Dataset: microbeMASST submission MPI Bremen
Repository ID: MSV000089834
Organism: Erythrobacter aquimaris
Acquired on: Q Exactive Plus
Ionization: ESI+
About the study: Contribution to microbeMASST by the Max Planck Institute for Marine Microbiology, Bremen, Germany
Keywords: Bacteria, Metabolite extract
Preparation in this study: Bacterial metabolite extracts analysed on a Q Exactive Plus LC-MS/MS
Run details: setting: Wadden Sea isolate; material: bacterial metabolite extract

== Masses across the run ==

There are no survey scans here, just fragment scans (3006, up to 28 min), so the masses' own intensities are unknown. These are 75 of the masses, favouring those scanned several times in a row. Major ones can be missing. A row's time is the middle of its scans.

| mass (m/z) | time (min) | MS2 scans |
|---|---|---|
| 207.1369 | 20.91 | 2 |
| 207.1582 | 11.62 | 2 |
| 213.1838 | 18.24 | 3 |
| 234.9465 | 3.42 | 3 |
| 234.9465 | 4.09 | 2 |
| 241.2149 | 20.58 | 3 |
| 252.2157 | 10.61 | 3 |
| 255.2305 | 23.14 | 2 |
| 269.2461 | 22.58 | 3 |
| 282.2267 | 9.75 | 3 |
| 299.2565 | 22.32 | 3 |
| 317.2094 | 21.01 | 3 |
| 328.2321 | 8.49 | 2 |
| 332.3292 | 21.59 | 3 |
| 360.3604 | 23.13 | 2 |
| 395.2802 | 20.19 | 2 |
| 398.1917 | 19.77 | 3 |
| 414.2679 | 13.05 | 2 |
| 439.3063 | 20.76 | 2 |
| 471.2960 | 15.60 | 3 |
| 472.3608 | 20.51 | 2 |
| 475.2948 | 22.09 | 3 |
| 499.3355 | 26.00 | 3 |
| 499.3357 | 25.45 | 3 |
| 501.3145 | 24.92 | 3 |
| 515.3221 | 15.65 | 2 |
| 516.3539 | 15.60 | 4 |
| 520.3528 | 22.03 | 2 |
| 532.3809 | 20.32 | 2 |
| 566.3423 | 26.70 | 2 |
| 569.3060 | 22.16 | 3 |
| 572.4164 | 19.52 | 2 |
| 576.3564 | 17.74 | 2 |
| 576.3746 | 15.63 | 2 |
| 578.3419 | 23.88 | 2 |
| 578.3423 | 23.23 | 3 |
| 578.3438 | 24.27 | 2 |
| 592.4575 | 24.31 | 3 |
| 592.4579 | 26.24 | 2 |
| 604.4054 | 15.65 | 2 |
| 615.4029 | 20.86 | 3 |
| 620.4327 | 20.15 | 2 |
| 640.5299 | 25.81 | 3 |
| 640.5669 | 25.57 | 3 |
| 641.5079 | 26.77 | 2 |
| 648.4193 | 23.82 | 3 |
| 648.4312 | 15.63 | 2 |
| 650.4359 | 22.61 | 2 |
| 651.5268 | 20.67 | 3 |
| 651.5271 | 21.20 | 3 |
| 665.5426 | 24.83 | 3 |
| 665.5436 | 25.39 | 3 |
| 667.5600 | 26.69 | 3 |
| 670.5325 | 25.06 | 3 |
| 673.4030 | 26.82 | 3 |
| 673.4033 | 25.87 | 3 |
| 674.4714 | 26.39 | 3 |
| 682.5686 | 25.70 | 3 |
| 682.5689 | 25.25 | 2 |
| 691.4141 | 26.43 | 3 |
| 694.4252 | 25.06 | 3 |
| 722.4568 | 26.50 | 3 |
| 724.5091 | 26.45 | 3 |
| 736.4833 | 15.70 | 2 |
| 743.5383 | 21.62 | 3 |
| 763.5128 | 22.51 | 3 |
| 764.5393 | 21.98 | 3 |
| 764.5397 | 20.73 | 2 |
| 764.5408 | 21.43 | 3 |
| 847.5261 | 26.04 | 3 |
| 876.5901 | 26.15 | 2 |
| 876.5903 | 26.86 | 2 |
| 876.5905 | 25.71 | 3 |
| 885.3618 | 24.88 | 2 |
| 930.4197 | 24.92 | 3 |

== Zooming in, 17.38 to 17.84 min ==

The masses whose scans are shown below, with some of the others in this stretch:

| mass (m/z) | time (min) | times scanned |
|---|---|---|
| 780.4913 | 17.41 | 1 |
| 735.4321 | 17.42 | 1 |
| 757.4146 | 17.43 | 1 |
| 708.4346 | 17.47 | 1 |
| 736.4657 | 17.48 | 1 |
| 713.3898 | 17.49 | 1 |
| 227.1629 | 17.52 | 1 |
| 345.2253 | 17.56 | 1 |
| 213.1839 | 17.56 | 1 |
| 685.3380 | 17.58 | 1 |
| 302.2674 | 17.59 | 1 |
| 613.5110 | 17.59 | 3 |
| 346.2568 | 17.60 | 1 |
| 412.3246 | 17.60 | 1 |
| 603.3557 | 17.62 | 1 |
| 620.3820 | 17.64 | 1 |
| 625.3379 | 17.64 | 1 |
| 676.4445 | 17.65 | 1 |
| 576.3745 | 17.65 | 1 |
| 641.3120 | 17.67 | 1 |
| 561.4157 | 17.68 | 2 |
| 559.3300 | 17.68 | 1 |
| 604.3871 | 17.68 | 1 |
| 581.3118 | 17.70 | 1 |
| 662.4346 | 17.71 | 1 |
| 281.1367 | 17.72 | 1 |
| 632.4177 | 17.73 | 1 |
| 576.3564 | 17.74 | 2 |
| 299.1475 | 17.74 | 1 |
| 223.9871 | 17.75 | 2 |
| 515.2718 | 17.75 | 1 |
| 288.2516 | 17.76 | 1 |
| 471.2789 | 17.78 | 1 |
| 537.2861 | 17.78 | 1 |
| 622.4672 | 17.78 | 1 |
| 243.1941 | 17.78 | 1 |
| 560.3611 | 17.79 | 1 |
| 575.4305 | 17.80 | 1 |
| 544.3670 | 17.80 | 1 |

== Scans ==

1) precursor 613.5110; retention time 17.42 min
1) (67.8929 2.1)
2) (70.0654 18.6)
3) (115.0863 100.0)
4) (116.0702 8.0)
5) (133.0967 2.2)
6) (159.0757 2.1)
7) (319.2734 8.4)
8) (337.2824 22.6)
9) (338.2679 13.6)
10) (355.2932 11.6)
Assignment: Likely formula C35H68N2O6 ([M+H]+, ion C35H69N2O6+). Estimated probability 0.99. Likely class: Carboxylic acids and derivatives.
Chance of each structure for C35H68N2O6 [M+H]+: CC(C)CCCCCCCCCC(O)CC(=O)OC(CCCCCCCCCC(C)C)CC(=O)NC(CCCN)C(=O)O (in silico), p=0.13 | not listed, p=0.87
Annotated peaks: 70.0654 C4H8N+ | 115.0863 C5H11N2O+ | 116.0702 C5H10NO2+ | 319.2734 C20H35N2O+ | 338.2679 C20H36NO3+

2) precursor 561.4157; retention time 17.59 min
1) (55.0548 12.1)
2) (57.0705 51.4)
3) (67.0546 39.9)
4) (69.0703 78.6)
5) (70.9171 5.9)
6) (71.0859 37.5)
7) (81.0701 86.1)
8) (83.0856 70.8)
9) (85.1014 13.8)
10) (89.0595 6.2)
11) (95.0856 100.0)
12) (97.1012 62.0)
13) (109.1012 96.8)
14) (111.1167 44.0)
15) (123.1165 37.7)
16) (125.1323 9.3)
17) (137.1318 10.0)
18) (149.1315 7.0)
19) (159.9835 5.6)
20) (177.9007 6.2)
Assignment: Tentative composition C31H61O6S+. Another ion of the same compound would help confirm this. Estimated probability 0.62.
Annotated peaks: 55.0548 C4H7+ | 57.0705 C4H9+ | 67.0546 C5H7+ | 69.0703 C5H9+ | 71.0859 C5H11+ | 81.0701 C6H9+ | 83.0856 C6H11+ | 85.1014 C6H13+ | 95.0856 C7H11+ | 97.1012 C7H13+ | 109.1012 C8H13+ | 111.1167 C8H15+ | 123.1165 C9H15+ | 125.1323 C9H17+ | 137.1318 C10H17+ | 149.1315 C11H17+

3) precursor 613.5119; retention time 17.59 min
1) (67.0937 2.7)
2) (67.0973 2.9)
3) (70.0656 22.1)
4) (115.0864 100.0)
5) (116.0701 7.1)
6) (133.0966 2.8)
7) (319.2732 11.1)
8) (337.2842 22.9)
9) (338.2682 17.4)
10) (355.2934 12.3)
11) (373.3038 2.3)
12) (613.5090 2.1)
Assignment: Likely formula C35H68N2O6 ([M+H]+, ion C35H69N2O6+). Estimated probability 0.99.
Chance of each structure for C35H68N2O6 [M+H]+: CC(C)CCCCCCCCCC(O)CC(=O)OC(CCCCCCCCCC(C)C)CC(=O)NC(CCCN)C(=O)O (in silico), p=0.13 | not listed, p=0.87
Annotated peaks: 70.0656 C4H8N+ | 115.0864 C5H11N2O+ | 116.0701 C5H10NO2+ | 319.2732 C20H35N2O+ | 337.2842 C20H37N2O2+ | 338.2682 C20H36NO3+ | 355.2934 C20H39N2O3+ | 613.5090 C35H69N2O6+ (precursor)

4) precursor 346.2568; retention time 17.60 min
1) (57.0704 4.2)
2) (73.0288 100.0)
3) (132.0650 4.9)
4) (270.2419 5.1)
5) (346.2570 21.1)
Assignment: Composition C18H36NO5+; not identified further. Estimated probability 0.98.
Annotated peaks: 57.0704 C4H9+ | 73.0288 C3H5O2+ | 132.0650 C5H10NO3+ | 270.2419 C16H32NO2+ | 346.2570 C18H36NO5+ (precursor)

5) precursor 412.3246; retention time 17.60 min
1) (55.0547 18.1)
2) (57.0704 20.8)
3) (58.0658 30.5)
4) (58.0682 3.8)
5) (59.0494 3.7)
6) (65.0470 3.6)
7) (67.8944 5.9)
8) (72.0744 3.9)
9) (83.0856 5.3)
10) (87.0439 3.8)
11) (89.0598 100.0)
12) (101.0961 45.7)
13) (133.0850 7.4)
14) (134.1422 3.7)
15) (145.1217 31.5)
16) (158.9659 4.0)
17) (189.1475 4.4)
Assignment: Composition C20H46NO7+; not identified further. Estimated probability 1.00. Likely class: Organooxygen compounds.
Annotated peaks: 55.0547 C4H7+ | 57.0704 C4H9+ | 83.0856 C6H11+ | 89.0598 C4H9O2+ | 101.0961 C6H13O+ | 133.0850 C6H13O3+ | 145.1217 C8H17O2+ | 189.1475 C10H21O3+

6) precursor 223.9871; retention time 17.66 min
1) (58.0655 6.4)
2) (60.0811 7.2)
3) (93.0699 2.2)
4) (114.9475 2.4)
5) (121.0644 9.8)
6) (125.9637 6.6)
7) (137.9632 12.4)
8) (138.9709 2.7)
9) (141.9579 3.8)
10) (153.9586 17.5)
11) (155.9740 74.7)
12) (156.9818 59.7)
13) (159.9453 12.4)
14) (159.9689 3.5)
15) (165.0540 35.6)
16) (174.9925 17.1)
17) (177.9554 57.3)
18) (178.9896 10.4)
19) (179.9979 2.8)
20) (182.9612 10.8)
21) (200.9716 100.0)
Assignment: Likely inorganic or metal-containing ion. Estimated probability 0.80.

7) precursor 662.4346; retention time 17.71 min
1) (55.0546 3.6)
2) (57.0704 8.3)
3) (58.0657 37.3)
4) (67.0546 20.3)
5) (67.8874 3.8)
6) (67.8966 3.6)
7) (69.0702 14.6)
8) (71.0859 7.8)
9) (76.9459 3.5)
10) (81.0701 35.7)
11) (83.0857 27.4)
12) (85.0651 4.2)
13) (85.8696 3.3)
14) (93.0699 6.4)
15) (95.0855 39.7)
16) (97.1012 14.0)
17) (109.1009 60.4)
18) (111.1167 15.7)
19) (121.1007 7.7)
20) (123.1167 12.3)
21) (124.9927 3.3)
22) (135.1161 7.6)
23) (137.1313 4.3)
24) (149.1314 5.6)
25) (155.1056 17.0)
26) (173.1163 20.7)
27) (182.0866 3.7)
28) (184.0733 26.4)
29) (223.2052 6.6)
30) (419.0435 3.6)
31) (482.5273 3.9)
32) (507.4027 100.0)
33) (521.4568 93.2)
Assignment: Likely formula C34H64NO9P ([M+H]+, ion C34H65NO9P+). Estimated probability 0.91.
Annotated peaks: 57.0704 C4H9+ | 58.0657 C3H8N+ | 67.0546 C5H7+ | 69.0702 C5H9+ | 71.0859 C5H11+ | 81.0701 C6H9+ | 83.0857 C6H11+ | 85.0651 C5H9O+ | 93.0699 C7H9+ | 95.0855 C7H11+ | 97.1012 C7H13+ | 109.1009 C8H13+ | 111.1167 C8H15+ | 121.1007 C9H13+ | 123.1167 C9H15+ | 135.1161 C10H15+ | 137.1313 C10H17+ | 149.1314 C11H17+ | 155.1056 C9H15O2+ | 173.1163 C9H17O3+ | 184.0733 C5H15NO4P+ | 223.2052 C15H27O+ | 507.4027 C31H55O5+ | 521.4568 C33H61O4+

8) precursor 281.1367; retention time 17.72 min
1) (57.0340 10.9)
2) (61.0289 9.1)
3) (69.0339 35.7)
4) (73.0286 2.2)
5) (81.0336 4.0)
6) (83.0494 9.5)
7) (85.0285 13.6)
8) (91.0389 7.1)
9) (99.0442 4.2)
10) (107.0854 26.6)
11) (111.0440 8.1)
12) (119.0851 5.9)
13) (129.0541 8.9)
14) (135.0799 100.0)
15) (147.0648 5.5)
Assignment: Composition C15H21O5+; not identified further. Estimated probability 1.00.
Chance of each structure for C15H22O6 [M+H-H2O]+: Cc1ccc(C2OC(CO)C(O)C(C(O)CO)O2)cc1C, p=0.27 | Cc1ccc(C2OCC(O)C(C(O)C(O)CO)O2)cc1C, p=0.09 | Cc1ccc(C2OCC(O)C(C(O)C(O)CO)O2)c(C)c1, p=0.07 | not listed, p=0.57
Annotated peaks: 57.0340 C3H5O+ | 61.0289 C2H5O2+ | 69.0339 C4H5O+ | 81.0336 C5H5O+ | 83.0494 C5H7O+ | 85.0285 C4H5O2+ | 91.0389 C3H7O3+ | 99.0442 C5H7O2+ | 107.0854 C8H11+ | 111.0440 C6H7O2+ | 119.0851 C9H11+ | 129.0541 C6H9O3+ | 135.0799 C9H11O+ | 147.0648 C6H11O4+

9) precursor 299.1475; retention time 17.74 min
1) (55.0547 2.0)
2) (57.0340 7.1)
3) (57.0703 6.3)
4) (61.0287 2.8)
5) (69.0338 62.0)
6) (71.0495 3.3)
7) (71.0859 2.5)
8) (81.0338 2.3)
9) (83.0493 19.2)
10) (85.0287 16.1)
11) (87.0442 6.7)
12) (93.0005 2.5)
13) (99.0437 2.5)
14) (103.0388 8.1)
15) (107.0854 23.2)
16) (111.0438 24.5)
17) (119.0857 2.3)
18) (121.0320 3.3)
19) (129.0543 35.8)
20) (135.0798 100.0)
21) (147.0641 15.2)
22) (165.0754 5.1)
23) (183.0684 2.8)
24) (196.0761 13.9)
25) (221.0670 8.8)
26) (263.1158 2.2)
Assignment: Likely formula C15H22O6 ([M+H]+, ion C15H23O6+). Estimated probability 0.98.
Chance of each structure for C15H22O6 [M+H]+: Cc1ccc(C2OCC(O)C(C(O)C(O)CO)O2)cc1C, p=0.14 | Cc1ccc(C2OC(CO)C(O)C(C(O)CO)O2)cc1C, p=0.11 | Cc1ccc(C2OCC(O)C(C(O)C(O)CO)O2)c(C)c1, p=0.05 | not listed, p=0.70
Annotated peaks: 57.0340 C3H5O+ | 57.0703 C4H9+ | 69.0338 C4H5O+ | 83.0493 C5H7O+ | 85.0287 C4H5O2+ | 87.0442 C4H7O2+ | 103.0388 C4H7O3+ | 107.0854 C8H11+ | 111.0438 C6H7O2+ | 129.0543 C6H9O3+ | 135.0798 C9H11O+ | 147.0641 C6H11O4+ | 165.0754 C6H13O5+

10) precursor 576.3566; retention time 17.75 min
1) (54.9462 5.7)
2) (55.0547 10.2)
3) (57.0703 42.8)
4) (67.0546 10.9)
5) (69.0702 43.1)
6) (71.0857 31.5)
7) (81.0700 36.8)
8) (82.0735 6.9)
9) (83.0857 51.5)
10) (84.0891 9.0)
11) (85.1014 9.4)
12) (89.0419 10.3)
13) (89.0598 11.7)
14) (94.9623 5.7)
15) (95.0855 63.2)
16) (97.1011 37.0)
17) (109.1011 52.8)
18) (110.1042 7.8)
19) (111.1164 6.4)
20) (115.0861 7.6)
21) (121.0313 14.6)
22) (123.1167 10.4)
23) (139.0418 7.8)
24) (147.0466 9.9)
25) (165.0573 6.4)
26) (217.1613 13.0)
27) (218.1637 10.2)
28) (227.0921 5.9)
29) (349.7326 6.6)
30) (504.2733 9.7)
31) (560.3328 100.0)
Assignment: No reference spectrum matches. Formula: undetermined. By mass alone: 123.1167 C9H15+, 115.0861 C5H11N2O+, 111.1164 C8H15+, 109.1011 C8H13+, 97.1011 C7H13+, 95.0855 C7H11+, 89.0598 C4H9O2+, 85.1014 C6H13+, 83.0857 C6H11+, 81.0700 C6H9+, 71.0857 C5H11+, 69.0702 C5H9+, 67.0546 C5H7+, 57.0703 C4H9+, 55.0547 C4H7+.

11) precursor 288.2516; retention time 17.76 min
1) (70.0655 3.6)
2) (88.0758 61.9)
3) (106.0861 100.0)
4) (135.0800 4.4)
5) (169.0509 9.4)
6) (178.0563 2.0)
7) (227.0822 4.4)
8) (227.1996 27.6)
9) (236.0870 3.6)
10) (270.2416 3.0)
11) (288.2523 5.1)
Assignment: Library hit: Lauryl diethanolamide; C16H33NO3; [M+H]+; CCCCCCCCCCCC(=O)N(CCO)CCO. The spectrum does not place double bonds or branches.
Annotated peaks: 70.0655 C4H8N+ | 88.0758 C4H10NO+ | 106.0861 C4H12NO2+ | 227.1996 C14H27O2+ | 270.2416 C16H32NO2+ | 288.2523 C16H34NO3+ (precursor)

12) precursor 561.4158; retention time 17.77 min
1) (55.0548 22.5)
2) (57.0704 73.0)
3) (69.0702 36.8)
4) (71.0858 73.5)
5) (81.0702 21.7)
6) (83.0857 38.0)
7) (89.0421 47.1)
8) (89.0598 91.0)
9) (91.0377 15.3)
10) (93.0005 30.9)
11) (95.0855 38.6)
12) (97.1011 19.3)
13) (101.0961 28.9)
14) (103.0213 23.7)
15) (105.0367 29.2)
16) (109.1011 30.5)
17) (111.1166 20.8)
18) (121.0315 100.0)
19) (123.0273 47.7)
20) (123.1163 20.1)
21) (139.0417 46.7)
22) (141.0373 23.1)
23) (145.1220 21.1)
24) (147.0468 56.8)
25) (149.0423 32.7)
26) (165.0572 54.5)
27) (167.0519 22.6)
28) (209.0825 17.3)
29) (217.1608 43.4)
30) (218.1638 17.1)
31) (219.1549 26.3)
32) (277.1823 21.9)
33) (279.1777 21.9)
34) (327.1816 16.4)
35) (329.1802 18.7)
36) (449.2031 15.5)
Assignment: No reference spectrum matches. Ranked ion formulas (unconfirmed): C31H61O6S+ 0.78. The first would be C31H60O6S as [M+H]+. Assuming C31H61O6S+: assigned product ions: 327.1816 C14H31O6S+, 279.1777 C17H27OS+, 277.1823 C14H29O3S+, 217.1608 C12H25OS+, 167.0519 C9H11OS+, 165.0572 C6H13O3S+, 149.0423 C9H9S+, 147.0468 C6H11O2S+, 145.1220 C8H17O2+, 141.0373 C7H9OS+, 139.0417 C4H11O3S+, 123.1163 C9H15+, 121.0315 C4H9O2S+, 111.1166 C8H15+, 109.1011 C8H13+, 105.0367 C4H9OS+, 103.0213 C4H7OS+, 101.0961 C6H13O+, 97.1011 C7H13+, 95.0855 C7H11+, 93.0005 C2H5O2S+, 89.0421 C4H9S+, 83.0857 C6H11+, 81.0702 C6H9+, 71.0858 C5H11+, 69.0702 C5H9+, 57.0704 C4H9+, 55.0548 C4H7+.

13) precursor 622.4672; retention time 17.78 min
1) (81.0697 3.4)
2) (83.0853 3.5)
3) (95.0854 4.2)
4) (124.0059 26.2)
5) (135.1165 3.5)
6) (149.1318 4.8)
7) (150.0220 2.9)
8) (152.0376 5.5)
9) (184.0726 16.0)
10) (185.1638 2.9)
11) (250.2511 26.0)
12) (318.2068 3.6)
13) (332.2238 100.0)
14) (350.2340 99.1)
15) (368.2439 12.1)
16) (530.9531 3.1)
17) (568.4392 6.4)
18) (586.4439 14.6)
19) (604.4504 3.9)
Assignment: Tentative composition C33H68NO7S+. Another ion of the same compound would help confirm this. Estimated probability 0.54.
Annotated peaks: 95.0854 C7H11+ | 124.0059 C2H6NO3S+ | 149.1318 C11H17+ | 152.0376 C4H10NO3S+ | 332.2238 C17H34NO3S+ | 350.2340 C17H36NO4S+ | 568.4392 C33H62NO4S+

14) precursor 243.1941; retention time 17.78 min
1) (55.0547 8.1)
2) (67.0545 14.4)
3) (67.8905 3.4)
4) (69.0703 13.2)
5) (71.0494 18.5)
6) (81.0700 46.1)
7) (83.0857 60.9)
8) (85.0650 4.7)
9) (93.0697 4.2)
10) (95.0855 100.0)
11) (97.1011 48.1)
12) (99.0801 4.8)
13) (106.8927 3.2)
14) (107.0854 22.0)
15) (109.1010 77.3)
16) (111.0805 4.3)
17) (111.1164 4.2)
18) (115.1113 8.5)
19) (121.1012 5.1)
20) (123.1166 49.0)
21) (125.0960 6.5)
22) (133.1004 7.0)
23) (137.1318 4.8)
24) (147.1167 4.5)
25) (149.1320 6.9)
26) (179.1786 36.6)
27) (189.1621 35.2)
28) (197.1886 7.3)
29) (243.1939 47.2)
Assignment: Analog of FA 18:2;O; mass difference -54.0470, -C4H6. Formula C14H26O3, [M+H]+. The scaffold is a hypothesis.
Annotated peaks: 55.0547 C4H7+ | 67.0545 C5H7+ | 69.0703 C5H9+ | 71.0494 C4H7O+ | 81.0700 C6H9+ | 83.0857 C6H11+ | 85.0650 C5H9O+ | 93.0697 C7H9+ | 95.0855 C7H11+ | 97.1011 C7H13+ | 99.0801 C6H11O+ | 107.0854 C8H11+ | 109.1010 C8H13+ | 111.0805 C7H11O+ | 111.1164 C8H15+ | 121.1012 C9H13+ | 123.1166 C9H15+ | 125.0960 C8H13O+ | 133.1004 C10H13+ | 137.1318 C10H17+ | 147.1167 C11H15+ | 149.1320 C11H17+ | 243.1939 C14H27O3+ (precursor)

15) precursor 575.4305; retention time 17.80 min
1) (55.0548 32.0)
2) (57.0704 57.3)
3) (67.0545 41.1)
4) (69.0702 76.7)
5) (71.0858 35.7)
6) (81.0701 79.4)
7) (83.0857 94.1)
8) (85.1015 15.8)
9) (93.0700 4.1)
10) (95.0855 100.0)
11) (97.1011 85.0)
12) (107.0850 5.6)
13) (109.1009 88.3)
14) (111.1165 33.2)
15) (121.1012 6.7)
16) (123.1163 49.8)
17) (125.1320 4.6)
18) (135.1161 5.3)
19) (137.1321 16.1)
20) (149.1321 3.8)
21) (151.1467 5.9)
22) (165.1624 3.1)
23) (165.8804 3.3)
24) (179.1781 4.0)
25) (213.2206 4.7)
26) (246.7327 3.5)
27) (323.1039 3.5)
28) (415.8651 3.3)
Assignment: Tentative composition C32H63O6S+. Another ion of the same compound would help confirm this. Estimated probability 0.83.
Annotated peaks: 55.0548 C4H7+ | 57.0704 C4H9+ | 67.0545 C5H7+ | 69.0702 C5H9+ | 71.0858 C5H11+ | 81.0701 C6H9+ | 83.0857 C6H11+ | 85.1015 C6H13+ | 93.0700 C7H9+ | 95.0855 C7H11+ | 97.1011 C7H13+ | 107.0850 C8H11+ | 109.1009 C8H13+ | 111.1165 C8H15+ | 121.1012 C9H13+ | 123.1163 C9H15+ | 125.1320 C9H17+ | 135.1161 C10H15+ | 137.1321 C10H17+ | 213.2206 C14H29O+

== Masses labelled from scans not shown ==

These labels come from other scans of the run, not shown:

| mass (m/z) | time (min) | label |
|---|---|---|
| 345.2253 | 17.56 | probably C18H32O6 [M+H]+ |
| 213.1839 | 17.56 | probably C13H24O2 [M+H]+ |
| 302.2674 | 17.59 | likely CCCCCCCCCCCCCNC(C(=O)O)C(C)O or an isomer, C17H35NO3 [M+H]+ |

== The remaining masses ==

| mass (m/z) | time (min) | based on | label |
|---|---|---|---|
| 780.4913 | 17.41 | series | likely an ethoxylated polymer, in a series with steps of C2H4O |
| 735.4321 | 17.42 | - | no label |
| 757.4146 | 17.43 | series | likely an ethoxylated polymer, in a series with steps of C2H4O |
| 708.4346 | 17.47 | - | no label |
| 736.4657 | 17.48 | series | likely an ethoxylated polymer, in a series with steps of C2H4O |
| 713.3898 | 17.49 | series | likely an ethoxylated polymer, in a series with steps of C2H4O |
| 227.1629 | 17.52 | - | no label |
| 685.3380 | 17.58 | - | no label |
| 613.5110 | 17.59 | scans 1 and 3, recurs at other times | probably C35H68N2O6 [M+H]+ (perhaps background, or a peak's tail) |
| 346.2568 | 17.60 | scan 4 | C18H36NO5+ |
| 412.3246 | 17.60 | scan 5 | C20H46NO7+ |
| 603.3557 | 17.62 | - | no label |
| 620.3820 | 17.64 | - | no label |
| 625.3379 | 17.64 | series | likely an ethoxylated polymer, in a series with steps of C2H4O |
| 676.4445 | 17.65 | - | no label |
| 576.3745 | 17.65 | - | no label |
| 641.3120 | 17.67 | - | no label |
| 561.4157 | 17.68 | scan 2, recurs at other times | tentatively C31H61O6S+ (perhaps background, or a peak's tail) |
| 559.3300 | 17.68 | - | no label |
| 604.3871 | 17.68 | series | likely an ethoxylated polymer, in a series with steps of C2H4O |
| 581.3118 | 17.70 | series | likely an ethoxylated polymer, in a series with steps of C2H4O |
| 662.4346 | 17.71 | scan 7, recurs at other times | probably C34H64NO9P [M+H]+ (perhaps background, or a peak's tail) |
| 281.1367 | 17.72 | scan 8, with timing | probably [M+H-H2O]+ of the molecule that gives 299.1475 (C15H22O6) |
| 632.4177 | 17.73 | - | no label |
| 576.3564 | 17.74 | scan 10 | no label |
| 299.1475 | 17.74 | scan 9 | probably C15H22O6 [M+H]+ |
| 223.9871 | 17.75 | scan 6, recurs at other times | probably an inorganic or metal-containing ion (perhaps background, or a peak's tail) |
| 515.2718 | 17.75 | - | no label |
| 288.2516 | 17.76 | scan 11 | putatively Lauryl diethanolamide or an isomer, C16H33NO3 [M+H]+, usually a lab contaminant |
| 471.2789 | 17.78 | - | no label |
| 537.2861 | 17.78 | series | likely an ethoxylated polymer, in a series with steps of C2H4O |
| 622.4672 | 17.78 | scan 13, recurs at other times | tentatively C33H68NO7S+ (perhaps background, or a peak's tail) |
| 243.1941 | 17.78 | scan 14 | probably C14H26O3 [M+H]+ |
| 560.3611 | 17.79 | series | likely an ethoxylated polymer, in a series with steps of C2H4O |
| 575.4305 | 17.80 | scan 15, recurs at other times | tentatively C32H63O6S+ (perhaps background, or a peak's tail) |
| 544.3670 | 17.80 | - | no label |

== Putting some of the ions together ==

- At 17.74 min, 2 masses probably come from one molecule, C15H22O6: 299.1475 [M+H]+ and 281.1367 [M+H-H2O]+.